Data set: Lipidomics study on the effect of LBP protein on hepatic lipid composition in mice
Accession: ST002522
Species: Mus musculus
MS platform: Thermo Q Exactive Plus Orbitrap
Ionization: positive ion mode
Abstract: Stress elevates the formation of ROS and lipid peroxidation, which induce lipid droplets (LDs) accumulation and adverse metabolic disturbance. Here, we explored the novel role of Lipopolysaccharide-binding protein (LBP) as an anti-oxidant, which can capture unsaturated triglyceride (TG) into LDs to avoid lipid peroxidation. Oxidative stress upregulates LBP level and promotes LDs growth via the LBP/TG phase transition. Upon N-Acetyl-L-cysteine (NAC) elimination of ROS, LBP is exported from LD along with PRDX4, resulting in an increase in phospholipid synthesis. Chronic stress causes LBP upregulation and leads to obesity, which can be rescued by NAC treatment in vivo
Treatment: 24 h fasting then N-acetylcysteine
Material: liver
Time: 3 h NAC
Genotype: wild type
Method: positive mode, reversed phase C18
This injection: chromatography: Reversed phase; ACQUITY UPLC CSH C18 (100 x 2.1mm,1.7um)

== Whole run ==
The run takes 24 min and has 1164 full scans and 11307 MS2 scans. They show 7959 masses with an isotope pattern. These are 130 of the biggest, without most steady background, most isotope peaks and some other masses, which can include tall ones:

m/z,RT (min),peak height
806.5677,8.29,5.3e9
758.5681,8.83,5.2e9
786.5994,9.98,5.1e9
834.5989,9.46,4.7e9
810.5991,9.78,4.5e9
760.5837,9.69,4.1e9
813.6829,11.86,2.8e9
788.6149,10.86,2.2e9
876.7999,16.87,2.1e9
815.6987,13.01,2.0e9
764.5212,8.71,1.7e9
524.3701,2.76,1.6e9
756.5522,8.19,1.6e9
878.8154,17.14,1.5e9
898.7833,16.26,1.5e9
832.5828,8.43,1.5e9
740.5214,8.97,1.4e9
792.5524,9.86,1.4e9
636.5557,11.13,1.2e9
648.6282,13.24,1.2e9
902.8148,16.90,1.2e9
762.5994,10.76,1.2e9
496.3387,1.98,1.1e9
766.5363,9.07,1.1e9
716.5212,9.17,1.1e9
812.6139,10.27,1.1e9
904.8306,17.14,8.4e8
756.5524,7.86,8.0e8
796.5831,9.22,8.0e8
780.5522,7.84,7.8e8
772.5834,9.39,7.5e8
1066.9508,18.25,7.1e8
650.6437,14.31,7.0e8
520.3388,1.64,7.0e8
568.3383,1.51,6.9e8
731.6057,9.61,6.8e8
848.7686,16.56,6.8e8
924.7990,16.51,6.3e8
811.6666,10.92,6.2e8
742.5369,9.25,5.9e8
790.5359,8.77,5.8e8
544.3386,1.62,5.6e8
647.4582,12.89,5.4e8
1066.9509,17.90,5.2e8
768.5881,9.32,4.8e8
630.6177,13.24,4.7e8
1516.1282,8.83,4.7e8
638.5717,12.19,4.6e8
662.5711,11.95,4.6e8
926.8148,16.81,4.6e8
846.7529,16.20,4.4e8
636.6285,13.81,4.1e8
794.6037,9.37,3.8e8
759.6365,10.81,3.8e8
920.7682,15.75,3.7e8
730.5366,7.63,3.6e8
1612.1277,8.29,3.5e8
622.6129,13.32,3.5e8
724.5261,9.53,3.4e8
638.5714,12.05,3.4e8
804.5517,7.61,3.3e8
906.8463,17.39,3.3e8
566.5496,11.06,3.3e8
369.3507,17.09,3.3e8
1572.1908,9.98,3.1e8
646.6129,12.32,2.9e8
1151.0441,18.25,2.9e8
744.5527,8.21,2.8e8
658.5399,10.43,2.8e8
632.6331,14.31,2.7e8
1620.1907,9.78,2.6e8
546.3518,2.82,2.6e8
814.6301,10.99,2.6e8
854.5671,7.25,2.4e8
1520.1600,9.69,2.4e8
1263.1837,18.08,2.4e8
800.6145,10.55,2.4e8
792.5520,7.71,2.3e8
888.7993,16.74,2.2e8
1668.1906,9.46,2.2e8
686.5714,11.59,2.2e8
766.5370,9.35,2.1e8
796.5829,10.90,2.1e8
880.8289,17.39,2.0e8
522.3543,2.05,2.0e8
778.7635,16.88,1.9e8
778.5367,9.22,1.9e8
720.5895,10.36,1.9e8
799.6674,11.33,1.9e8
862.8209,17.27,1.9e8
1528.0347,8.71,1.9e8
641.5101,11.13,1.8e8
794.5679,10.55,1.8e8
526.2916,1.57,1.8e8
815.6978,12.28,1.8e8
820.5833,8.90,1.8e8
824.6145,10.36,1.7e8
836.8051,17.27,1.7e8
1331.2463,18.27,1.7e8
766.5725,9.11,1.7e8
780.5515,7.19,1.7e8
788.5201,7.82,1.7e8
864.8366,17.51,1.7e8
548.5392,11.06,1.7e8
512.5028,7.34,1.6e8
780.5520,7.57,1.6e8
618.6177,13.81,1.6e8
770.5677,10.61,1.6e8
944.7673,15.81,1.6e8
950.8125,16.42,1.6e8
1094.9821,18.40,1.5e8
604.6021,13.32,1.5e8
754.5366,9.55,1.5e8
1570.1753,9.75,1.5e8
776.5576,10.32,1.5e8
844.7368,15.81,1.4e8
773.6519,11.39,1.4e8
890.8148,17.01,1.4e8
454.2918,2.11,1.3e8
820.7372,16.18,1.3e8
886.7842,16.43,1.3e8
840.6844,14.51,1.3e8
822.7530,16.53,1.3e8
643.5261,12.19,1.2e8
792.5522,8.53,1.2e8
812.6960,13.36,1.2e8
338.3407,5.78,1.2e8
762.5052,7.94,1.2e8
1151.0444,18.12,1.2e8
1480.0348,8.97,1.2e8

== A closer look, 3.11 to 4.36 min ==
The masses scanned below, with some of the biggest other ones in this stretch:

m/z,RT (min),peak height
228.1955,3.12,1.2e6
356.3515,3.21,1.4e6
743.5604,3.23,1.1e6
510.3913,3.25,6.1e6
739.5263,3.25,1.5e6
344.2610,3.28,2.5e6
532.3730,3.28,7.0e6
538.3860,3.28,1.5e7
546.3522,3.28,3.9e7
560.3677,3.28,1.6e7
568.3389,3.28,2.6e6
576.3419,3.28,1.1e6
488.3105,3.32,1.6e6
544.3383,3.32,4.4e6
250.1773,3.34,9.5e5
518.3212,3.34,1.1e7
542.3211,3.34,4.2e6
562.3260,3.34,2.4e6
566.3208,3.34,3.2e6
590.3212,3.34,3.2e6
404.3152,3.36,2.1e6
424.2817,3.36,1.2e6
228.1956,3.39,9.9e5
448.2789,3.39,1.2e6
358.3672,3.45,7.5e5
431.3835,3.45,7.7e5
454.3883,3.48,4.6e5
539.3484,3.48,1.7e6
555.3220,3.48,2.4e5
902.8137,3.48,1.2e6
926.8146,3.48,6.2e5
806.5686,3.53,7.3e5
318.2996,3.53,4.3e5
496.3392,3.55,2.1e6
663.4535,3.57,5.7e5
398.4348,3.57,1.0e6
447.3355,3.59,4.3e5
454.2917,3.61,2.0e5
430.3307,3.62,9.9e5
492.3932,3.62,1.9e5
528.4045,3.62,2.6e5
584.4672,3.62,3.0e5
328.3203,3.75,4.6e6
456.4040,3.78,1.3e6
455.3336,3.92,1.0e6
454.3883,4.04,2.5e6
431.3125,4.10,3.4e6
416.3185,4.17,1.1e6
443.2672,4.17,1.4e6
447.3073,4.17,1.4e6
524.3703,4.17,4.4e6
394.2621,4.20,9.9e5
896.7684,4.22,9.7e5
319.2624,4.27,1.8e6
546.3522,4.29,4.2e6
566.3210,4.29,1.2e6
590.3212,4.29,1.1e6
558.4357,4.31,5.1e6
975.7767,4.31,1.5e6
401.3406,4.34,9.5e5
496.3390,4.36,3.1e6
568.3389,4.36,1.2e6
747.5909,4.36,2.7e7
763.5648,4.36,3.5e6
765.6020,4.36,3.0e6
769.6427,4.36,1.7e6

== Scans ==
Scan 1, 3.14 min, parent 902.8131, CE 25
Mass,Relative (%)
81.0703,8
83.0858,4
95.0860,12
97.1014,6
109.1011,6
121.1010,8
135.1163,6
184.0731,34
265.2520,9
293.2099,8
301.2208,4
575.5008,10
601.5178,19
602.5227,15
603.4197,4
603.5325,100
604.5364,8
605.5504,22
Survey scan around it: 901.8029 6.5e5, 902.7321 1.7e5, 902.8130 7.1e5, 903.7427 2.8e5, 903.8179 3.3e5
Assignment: Level 3: TG 54:3 | C57H104O6 | [M+NH4]+.
Peak assignments:
- 81.0703: C6H9+
- 83.0858: C6H11+
- 95.0860: C7H11+
- 97.1014: C7H13+
- 109.1011: C8H13+
- 121.1010: C9H13+
- 135.1163: C10H15+
- 265.2520: C18H33O+
- 601.5178: C39H69O4+
- 605.5504: C39H73O4+

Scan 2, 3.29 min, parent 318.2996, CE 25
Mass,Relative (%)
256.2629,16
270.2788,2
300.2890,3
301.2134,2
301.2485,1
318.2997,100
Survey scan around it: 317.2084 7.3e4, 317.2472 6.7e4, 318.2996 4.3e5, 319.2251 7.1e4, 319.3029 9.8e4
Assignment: Composition C18H40NO3+; not identified further.
Peak assignments:
- 256.2629: C16H34NO+ (C2H6O2 lost)
- 270.2788: C17H36NO+ (CH4O2 lost)
- 300.2890: C18H38NO2+ (H2O lost)
- 318.2997: C18H40NO3+ precursor

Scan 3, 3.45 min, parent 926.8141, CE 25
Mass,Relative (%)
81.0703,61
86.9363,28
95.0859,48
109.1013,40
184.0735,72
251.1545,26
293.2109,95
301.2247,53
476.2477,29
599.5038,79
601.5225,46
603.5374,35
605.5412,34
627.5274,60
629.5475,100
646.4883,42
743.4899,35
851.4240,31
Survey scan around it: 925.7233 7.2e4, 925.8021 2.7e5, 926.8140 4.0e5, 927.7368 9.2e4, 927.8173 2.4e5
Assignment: Level 4: C59H108NO6+.
Peak assignments:
- 81.0703: C6H9+
- 95.0859: C7H11+
- 109.1013: C8H13+
- 293.2109: C18H29O3+
- 599.5038: C39H67O4+
- 601.5225: C39H69O4+
- 603.5374: C39H71O4+
- 605.5412: C38H71NO4+•

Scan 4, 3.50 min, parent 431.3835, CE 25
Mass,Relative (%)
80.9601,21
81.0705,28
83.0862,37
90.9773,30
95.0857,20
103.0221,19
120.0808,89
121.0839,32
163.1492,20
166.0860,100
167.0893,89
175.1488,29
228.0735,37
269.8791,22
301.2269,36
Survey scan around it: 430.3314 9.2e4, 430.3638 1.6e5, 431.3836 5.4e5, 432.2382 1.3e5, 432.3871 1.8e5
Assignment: Small ions: 163.1492 C12H19+, 120.0808 C8H10N+, 95.0857 C7H11+, 83.0862 C6H11+, 81.0705 C6H9+. Commonly read as 120.0808 (phenylalanine immonium), though other structures fit. No formula scored well. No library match.

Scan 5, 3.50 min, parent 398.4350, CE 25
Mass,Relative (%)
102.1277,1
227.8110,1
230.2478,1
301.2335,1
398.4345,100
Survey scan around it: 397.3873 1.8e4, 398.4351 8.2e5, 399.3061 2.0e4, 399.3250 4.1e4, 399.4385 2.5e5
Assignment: Composition C26H56NO+; not identified further.
Candidates for C26H55NO [M+H]+, with the chance of each:
- 2-(didodecylamino)ethanol, CCCCCCCCCCCCN(CCO)CCCCCCCCCCCC: 11%
- 1-(hexylamino)icosan-1-ol, CCCCCCCCCCCCCCCCCCCC(O)NCCCCCC: 5%
- none of these: 84%
Peak assignments:
- 102.1277: C6H16N+
- 230.2478: C14H32NO+
- 398.4345: C26H56NO+ precursor

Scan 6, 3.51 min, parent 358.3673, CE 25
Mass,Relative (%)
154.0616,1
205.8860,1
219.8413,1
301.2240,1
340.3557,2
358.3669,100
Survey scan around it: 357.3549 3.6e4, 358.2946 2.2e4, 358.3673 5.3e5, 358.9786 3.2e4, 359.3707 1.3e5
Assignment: Best ion formula, uncertain: C22H48NO2+.

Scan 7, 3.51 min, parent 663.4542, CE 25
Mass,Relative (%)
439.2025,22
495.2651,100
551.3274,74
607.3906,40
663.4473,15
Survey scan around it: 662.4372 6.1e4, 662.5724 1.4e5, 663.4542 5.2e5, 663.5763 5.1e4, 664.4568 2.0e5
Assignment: Level 2: Tris(2,4-di-tert-butylphenyl)phosphate | C42H63O4P | [M+H]+ | CC(C)(C)c1ccc(OP(=O)(Oc2ccc(C(C)(C)C)cc2C(C)(C)C)Oc2ccc(C(C)(C)C)cc2C(C)(C)C)c(C(C)(C)C)c1. Class: Organic acids and derivatives / Organic phosphoric acids and derivatives.
Peak assignments:
- 439.2025: C26H32O4P+
- 495.2651: C30H40O4P+
- 551.3274: C34H48O4P+
- 607.3906: C38H56O4P+ (C4H8 lost)
- 663.4473: C42H64O4P+ precursor

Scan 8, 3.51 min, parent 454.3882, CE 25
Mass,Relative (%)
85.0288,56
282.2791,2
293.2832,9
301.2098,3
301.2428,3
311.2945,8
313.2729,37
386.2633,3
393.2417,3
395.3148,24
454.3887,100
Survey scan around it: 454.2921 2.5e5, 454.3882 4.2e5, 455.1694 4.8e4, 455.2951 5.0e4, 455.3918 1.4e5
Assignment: Level 3: CAR 20:1 | C27H51NO4 | [M+H]+.
Peak assignments:
- 85.0288: C4H5O2+
- 282.2791: C18H36NO+
- 293.2832: C20H37O+
- 311.2945: C20H39O2+
- 313.2729: C19H37O3+
- 395.3148: C24H43O4+ (C3H9N lost)
- 454.3887: C27H52NO4+ precursor

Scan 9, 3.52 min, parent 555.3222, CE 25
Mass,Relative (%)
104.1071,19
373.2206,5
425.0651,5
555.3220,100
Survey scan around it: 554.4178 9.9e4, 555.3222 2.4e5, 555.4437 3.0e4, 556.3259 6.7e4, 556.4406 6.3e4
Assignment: C27H52KN2O5S+; most likely C27H52N2O5S as [M+K]+. No structure assigned. Class: Fatty Acyls. Another ion of the same compound would help confirm this.
Peak assignments:
- 104.1071: C5H14NO+
- 373.2206: C21H36KNS+•
- 555.3220: C27H52KN2O5S+ precursor

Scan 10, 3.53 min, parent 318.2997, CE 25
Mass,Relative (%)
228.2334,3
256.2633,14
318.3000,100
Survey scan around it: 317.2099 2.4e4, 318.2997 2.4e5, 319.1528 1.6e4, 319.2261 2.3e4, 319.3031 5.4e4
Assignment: Composition C18H40NO3+; not identified further.
Peak assignments:
- 228.2334: C14H30NO+ (C4H10O2 lost)
- 256.2633: C16H34NO+ (C2H6O2 lost)
- 318.3000: C18H40NO3+ precursor

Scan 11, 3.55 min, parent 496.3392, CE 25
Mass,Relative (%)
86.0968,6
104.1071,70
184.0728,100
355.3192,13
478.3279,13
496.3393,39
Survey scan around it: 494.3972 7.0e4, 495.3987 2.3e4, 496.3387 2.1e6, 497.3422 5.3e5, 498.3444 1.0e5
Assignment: Composition C24H51NO7P+; not identified further. Class: Glycerophospholipids.
Peak assignments:
- 86.0968: C5H12N+
- 104.1071: C5H14NO+
- 184.0728: C5H15NO4P+
- 478.3279: C24H49NO6P+ (H2O lost)
- 496.3393: C24H51NO7P+ precursor

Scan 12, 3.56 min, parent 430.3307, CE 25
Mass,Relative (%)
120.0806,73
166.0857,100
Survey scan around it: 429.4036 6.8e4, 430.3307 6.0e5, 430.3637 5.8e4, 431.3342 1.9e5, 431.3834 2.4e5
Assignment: C27H44NO3+; most likely C27H43NO3 as [M+H]+. No structure assigned. Class: Carboxylic acids and derivatives.
Peak assignments:
- 120.0806: C8H10N+
- 166.0857: C9H12NO2+

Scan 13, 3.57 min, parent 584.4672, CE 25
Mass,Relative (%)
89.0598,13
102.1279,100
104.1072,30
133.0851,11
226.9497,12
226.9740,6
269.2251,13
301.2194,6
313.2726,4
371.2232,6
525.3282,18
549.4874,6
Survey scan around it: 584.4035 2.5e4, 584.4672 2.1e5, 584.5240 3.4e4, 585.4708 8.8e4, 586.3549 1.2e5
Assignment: Small ions: 104.1072 C5H14NO+, 102.1279 C6H16N+, 89.0598 C4H9O2+. Commonly read as 104.1072 (choline), though other structures fit. No formula scored well. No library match.

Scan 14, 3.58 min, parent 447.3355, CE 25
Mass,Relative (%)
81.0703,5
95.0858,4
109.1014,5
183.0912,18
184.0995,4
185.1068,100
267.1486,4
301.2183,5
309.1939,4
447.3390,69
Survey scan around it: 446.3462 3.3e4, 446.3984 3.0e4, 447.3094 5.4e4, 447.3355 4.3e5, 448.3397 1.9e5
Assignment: C30H43N2O+; most likely C30H42N2O as [M+H]+. No structure assigned. Class: Benzene and substituted derivatives.
Peak assignments:
- 81.0703: C6H9+
- 95.0858: C7H11+
- 109.1014: C8H13+
- 183.0912: C12H11N2+
- 185.1068: C12H13N2+
- 267.1486: C17H19N2O+
- 447.3390: C30H43N2O+ precursor

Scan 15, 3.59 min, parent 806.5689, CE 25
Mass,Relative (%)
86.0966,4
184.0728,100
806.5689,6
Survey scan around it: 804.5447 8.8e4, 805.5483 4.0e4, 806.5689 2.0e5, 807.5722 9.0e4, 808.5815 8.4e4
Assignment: Lipid: PC 38:6 (C46H80NO8P, [M+H]+).
Peak assignments:
- 86.0966: C5H12N+
- 184.0728: C5H15NO4P+
- 806.5689: C46H81NO8P+ precursor

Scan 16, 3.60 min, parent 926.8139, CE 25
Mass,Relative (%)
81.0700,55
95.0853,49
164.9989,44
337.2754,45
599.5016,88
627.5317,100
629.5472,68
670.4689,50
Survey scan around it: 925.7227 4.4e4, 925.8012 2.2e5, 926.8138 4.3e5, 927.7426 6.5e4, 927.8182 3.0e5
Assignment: Lipid: TG 56:5 (C59H104O6, [M+NH4]+).
Peak assignments:
- 81.0700: C6H9+
- 95.0853: C7H11+
- 337.2754: C21H37O3+
- 599.5016: C39H67O4+

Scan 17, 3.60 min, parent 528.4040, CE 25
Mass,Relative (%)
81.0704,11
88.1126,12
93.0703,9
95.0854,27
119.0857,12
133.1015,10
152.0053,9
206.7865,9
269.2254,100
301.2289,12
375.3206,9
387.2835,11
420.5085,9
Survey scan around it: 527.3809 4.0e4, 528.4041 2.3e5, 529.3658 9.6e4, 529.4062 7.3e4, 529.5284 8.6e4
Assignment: Best ion formula, uncertain: C33H54NO4+.

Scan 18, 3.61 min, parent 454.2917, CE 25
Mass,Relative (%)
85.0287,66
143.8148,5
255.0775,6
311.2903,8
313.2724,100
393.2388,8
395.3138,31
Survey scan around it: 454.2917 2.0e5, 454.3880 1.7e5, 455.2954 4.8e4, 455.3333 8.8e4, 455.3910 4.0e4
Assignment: Level 3: LPE 16:0 | C21H44NO7P | [M+H]+.
Peak assignments:
- 85.0287: C4H5O2+

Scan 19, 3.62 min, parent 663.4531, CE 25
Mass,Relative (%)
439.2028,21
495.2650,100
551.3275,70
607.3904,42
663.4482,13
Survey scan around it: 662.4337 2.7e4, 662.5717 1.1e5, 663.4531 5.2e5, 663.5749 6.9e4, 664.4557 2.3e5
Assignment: Level 2: Tris(2,4-di-tert-butylphenyl)phosphate | C42H63O4P | [M+H]+ | c1cc(OP(=O)(Oc2ccc(C(C)(C)C)cc2C(C)(C)C)Oc2ccc(C(C)(C)C)cc2C(C)(C)C)c(C(C)(C)C)cc1C(C)(C)C. Class: Organic acids and derivatives / Organic phosphoric acids and derivatives.
Peak assignments:
- 439.2028: C26H32O4P+
- 495.2650: C30H40O4P+
- 551.3275: C34H48O4P+
- 607.3904: C38H56O4P+ (C4H8 lost)
- 663.4482: C42H64O4P+ precursor

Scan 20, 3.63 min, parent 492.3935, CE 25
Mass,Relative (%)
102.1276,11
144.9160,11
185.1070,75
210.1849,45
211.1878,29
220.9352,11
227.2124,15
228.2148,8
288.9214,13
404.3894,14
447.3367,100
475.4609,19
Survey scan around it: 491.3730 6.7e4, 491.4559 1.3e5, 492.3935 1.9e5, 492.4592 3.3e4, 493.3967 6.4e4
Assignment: Mass differences fit C2H7N to 447.3367. Small ions: 102.1276 C6H16N+. Tentative formulas, best first: C32H50N3O+, score 0.39. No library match.

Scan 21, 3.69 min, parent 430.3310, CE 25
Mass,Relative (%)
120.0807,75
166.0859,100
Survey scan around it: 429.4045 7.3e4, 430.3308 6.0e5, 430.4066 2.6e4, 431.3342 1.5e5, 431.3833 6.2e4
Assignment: C27H44NO3+; most likely C27H43NO3 as [M+H]+. No structure assigned. Class: Carboxylic acids and derivatives.
Peak assignments:
- 120.0807: C8H10N+
- 166.0859: C9H12NO2+

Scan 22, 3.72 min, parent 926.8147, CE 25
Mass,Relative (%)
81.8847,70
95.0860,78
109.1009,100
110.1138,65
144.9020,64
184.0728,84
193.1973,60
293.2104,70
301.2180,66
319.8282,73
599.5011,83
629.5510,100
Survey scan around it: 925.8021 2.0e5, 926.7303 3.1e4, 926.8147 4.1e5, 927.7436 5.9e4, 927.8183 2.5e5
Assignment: [M+NH4]+ of TG 56:5, C59H104O6 (rule-based lipid annotation).
Peak assignments:
- 95.0860: C7H11+
- 109.1009: C8H13+
- 293.2104: C18H29O3+
- 301.2180: C20H29O2+
- 629.5510: C41H73O4+

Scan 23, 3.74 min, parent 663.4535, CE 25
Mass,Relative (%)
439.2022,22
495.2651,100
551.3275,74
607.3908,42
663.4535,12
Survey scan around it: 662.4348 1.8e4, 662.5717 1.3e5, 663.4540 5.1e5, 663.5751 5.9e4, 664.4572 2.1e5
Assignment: [M+H]+, C42H63O4P, CC(C)(C)c1ccc(OP(=O)(Oc2ccc(C(C)(C)C)cc2C(C)(C)C)Oc2ccc(C(C)(C)C)cc2C(C)(C)C)c(C(C)(C)C)c1, Tris(2,4-di-tert-butylphenyl)phosphate [level 2] Regioisomers cannot be ruled out by MS2. Class: Organic acids and derivatives > Organic phosphoric acids and derivatives.
Peak assignments:
- 439.2022: C26H32O4P+
- 495.2651: C30H40O4P+
- 551.3275: C34H48O4P+
- 607.3908: C38H56O4P+ (C4H8 lost)
- 663.4535: C42H64O4P+ precursor

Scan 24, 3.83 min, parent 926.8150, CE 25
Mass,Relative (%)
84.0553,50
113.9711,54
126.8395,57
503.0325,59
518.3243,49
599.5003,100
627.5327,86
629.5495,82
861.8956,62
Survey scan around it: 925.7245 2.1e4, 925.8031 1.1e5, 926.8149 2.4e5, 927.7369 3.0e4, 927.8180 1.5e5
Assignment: triacylglycerol; TG 56:5; C59H104O6; [M+NH4]+.
Peak assignments:
- 629.5495: C41H73O4+

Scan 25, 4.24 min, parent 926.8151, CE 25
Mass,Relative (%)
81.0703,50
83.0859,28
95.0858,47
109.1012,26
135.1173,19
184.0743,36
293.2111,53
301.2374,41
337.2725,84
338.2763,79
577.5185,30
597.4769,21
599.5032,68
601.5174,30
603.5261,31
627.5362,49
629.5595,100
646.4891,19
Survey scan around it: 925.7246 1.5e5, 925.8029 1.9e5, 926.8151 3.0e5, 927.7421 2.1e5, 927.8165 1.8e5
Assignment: Small ions: 135.1173 C10H15+, 109.1012 C8H13+, 95.0858 C7H11+, 83.0859 C6H11+, 81.0703 C6H9+. No formula scored well. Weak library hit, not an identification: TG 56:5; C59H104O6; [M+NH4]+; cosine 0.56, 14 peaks.

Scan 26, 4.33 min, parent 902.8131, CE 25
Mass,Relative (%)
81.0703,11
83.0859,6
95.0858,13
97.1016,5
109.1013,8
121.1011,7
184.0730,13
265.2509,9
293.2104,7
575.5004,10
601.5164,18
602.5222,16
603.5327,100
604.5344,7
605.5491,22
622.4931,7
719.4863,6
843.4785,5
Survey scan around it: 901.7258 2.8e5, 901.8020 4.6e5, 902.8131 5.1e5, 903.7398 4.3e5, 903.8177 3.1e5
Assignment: [M+NH4]+ of TG 54:3, C57H104O6 (rule-based lipid annotation). Only the total of carbons and double bonds is known.
Peak assignments:
- 81.0703: C6H9+
- 83.0859: C6H11+
- 95.0858: C7H11+
- 97.1016: C7H13+
- 109.1013: C8H13+
- 121.1011: C9H13+
- 293.2104: C18H29O3+
- 605.5491: C39H73O4+

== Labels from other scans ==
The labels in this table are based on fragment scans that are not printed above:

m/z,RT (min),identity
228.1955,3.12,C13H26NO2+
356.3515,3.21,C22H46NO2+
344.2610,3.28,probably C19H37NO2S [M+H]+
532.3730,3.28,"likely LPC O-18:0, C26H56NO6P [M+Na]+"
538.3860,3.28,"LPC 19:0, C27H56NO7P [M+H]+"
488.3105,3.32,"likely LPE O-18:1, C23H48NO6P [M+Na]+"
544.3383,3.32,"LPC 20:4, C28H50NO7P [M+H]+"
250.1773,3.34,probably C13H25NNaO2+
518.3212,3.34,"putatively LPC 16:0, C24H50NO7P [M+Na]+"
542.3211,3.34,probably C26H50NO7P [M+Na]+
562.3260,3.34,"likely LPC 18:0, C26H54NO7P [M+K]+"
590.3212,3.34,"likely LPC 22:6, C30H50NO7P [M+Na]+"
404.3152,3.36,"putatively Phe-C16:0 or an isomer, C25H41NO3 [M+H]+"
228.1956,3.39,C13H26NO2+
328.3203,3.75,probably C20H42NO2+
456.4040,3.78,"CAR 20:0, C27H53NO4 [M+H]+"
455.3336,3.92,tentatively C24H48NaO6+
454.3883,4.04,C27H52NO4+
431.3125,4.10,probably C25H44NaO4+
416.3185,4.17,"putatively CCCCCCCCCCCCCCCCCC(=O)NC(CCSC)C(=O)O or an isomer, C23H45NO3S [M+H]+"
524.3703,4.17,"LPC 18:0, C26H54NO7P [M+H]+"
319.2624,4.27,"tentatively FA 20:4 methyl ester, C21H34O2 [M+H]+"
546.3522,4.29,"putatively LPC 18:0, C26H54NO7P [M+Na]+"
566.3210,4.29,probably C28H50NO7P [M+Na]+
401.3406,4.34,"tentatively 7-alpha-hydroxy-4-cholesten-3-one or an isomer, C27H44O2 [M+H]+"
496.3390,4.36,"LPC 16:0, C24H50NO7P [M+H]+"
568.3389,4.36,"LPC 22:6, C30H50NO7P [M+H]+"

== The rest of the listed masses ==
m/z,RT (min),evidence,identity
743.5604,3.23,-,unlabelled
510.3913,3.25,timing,probably [M+H]+ of the molecule that gives 532.3730 (likely LPC O-18:0)
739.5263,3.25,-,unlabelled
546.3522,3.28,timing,probably [M+Na]+ of the molecule that gives 562.3260 (likely LPC 18:0)
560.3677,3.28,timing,probably [M+Na]+ of the molecule that gives 538.3860 (LPC 19:0)
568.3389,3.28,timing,probably [M+H]+ of the molecule that gives 590.3212 (likely LPC 22:6)
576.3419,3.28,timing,probably [M+K]+ of the molecule that gives 538.3860 (LPC 19:0)
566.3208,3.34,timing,probably [M+Na]+ of the molecule that gives 544.3383 (LPC 20:4)
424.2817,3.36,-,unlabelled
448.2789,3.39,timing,probably [M+2Na-H]+ of the molecule that gives 404.3152 (putatively Phe-C16:0 or an isomer)
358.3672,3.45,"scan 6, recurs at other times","tentatively C22H48NO2+ (perhaps background, or a peak's tail)"
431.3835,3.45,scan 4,unlabelled
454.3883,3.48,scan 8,"CAR 20:1, C27H51NO4 [M+H]+"
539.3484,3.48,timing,probably [M+Na]+ of the molecule that gives 555.3220 (C27H52N2O5S)
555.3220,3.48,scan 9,probably C27H52N2O5S [M+K]+
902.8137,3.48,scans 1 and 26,"TG 54:3, C57H104O6 [M+NH4]+"
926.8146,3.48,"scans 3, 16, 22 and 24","TG 56:5, C59H104O6 [M+NH4]+"
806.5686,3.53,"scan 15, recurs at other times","PC 38:6, C46H80NO8P [M+H]+ (perhaps background, or a peak's tail)"
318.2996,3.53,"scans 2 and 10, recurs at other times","C18H40NO3+ (perhaps background, or a peak's tail)"
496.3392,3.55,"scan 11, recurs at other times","C24H51NO7P+ (perhaps background, or a peak's tail)"
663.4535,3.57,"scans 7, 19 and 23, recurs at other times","putatively Tris(2,4-di-tert-butylphenyl)phosphate, C42H63O4P [M+H]+, usually a lab contaminant (perhaps background, or a peak's tail)"
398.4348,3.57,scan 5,C26H56NO+
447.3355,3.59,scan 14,probably C30H42N2O [M+H]+
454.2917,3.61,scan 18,"LPE 16:0, C21H44NO7P [M+H]+"
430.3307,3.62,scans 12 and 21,probably C27H43NO3 [M+H]+
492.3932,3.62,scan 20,unlabelled
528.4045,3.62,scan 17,tentatively C33H54NO4+
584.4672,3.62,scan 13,unlabelled
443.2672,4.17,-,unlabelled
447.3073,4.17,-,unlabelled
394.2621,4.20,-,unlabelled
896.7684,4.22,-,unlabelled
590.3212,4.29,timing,probably [M+Na]+ of the molecule that gives 568.3389 (LPC 22:6)
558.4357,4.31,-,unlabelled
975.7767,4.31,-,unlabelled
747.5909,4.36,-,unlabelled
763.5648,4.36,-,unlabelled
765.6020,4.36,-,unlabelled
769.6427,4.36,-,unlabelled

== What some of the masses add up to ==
- At 3.28 min, 3 masses probably come from one molecule, LPC 19:0 (C27H56NO7P): 538.3860 [M+H]+, 560.3677 [M+Na]+ and 576.3419 [M+K]+.
- At 3.28 min, 2 masses probably come from one molecule, likely LPC O-18:0 (C26H56NO6P): 532.3730 [M+Na]+ and 510.3913 [M+H]+.
- At 3.32 min, 2 masses probably come from one molecule, LPC 20:4 (C28H50NO7P): 544.3383 [M+H]+ and 566.3208 [M+Na]+.
- At 3.34 min, 2 masses probably come from one molecule, likely LPC 22:6 (C30H50NO7P): 590.3212 [M+Na]+ and 568.3389 [M+H]+.
- At 3.34 min, 2 masses probably come from one molecule, likely LPC 18:0 (C26H54NO7P): 562.3260 [M+K]+ and 546.3522 [M+Na]+.
- At 3.36 min, 2 masses probably come from one molecule, putatively Phe-C16:0 or an isomer (C25H41NO3): 404.3152 [M+H]+ and 448.2789 [M+2Na-H]+.
- At 3.48 min, 2 masses probably come from one molecule, C27H52N2O5S: 555.3220 [M+K]+ and 539.3484 [M+Na]+.
- At 4.36 min, 2 masses probably come from one molecule, LPC 22:6 (C30H50NO7P): 568.3389 [M+H]+ and 590.3212 [M+Na]+.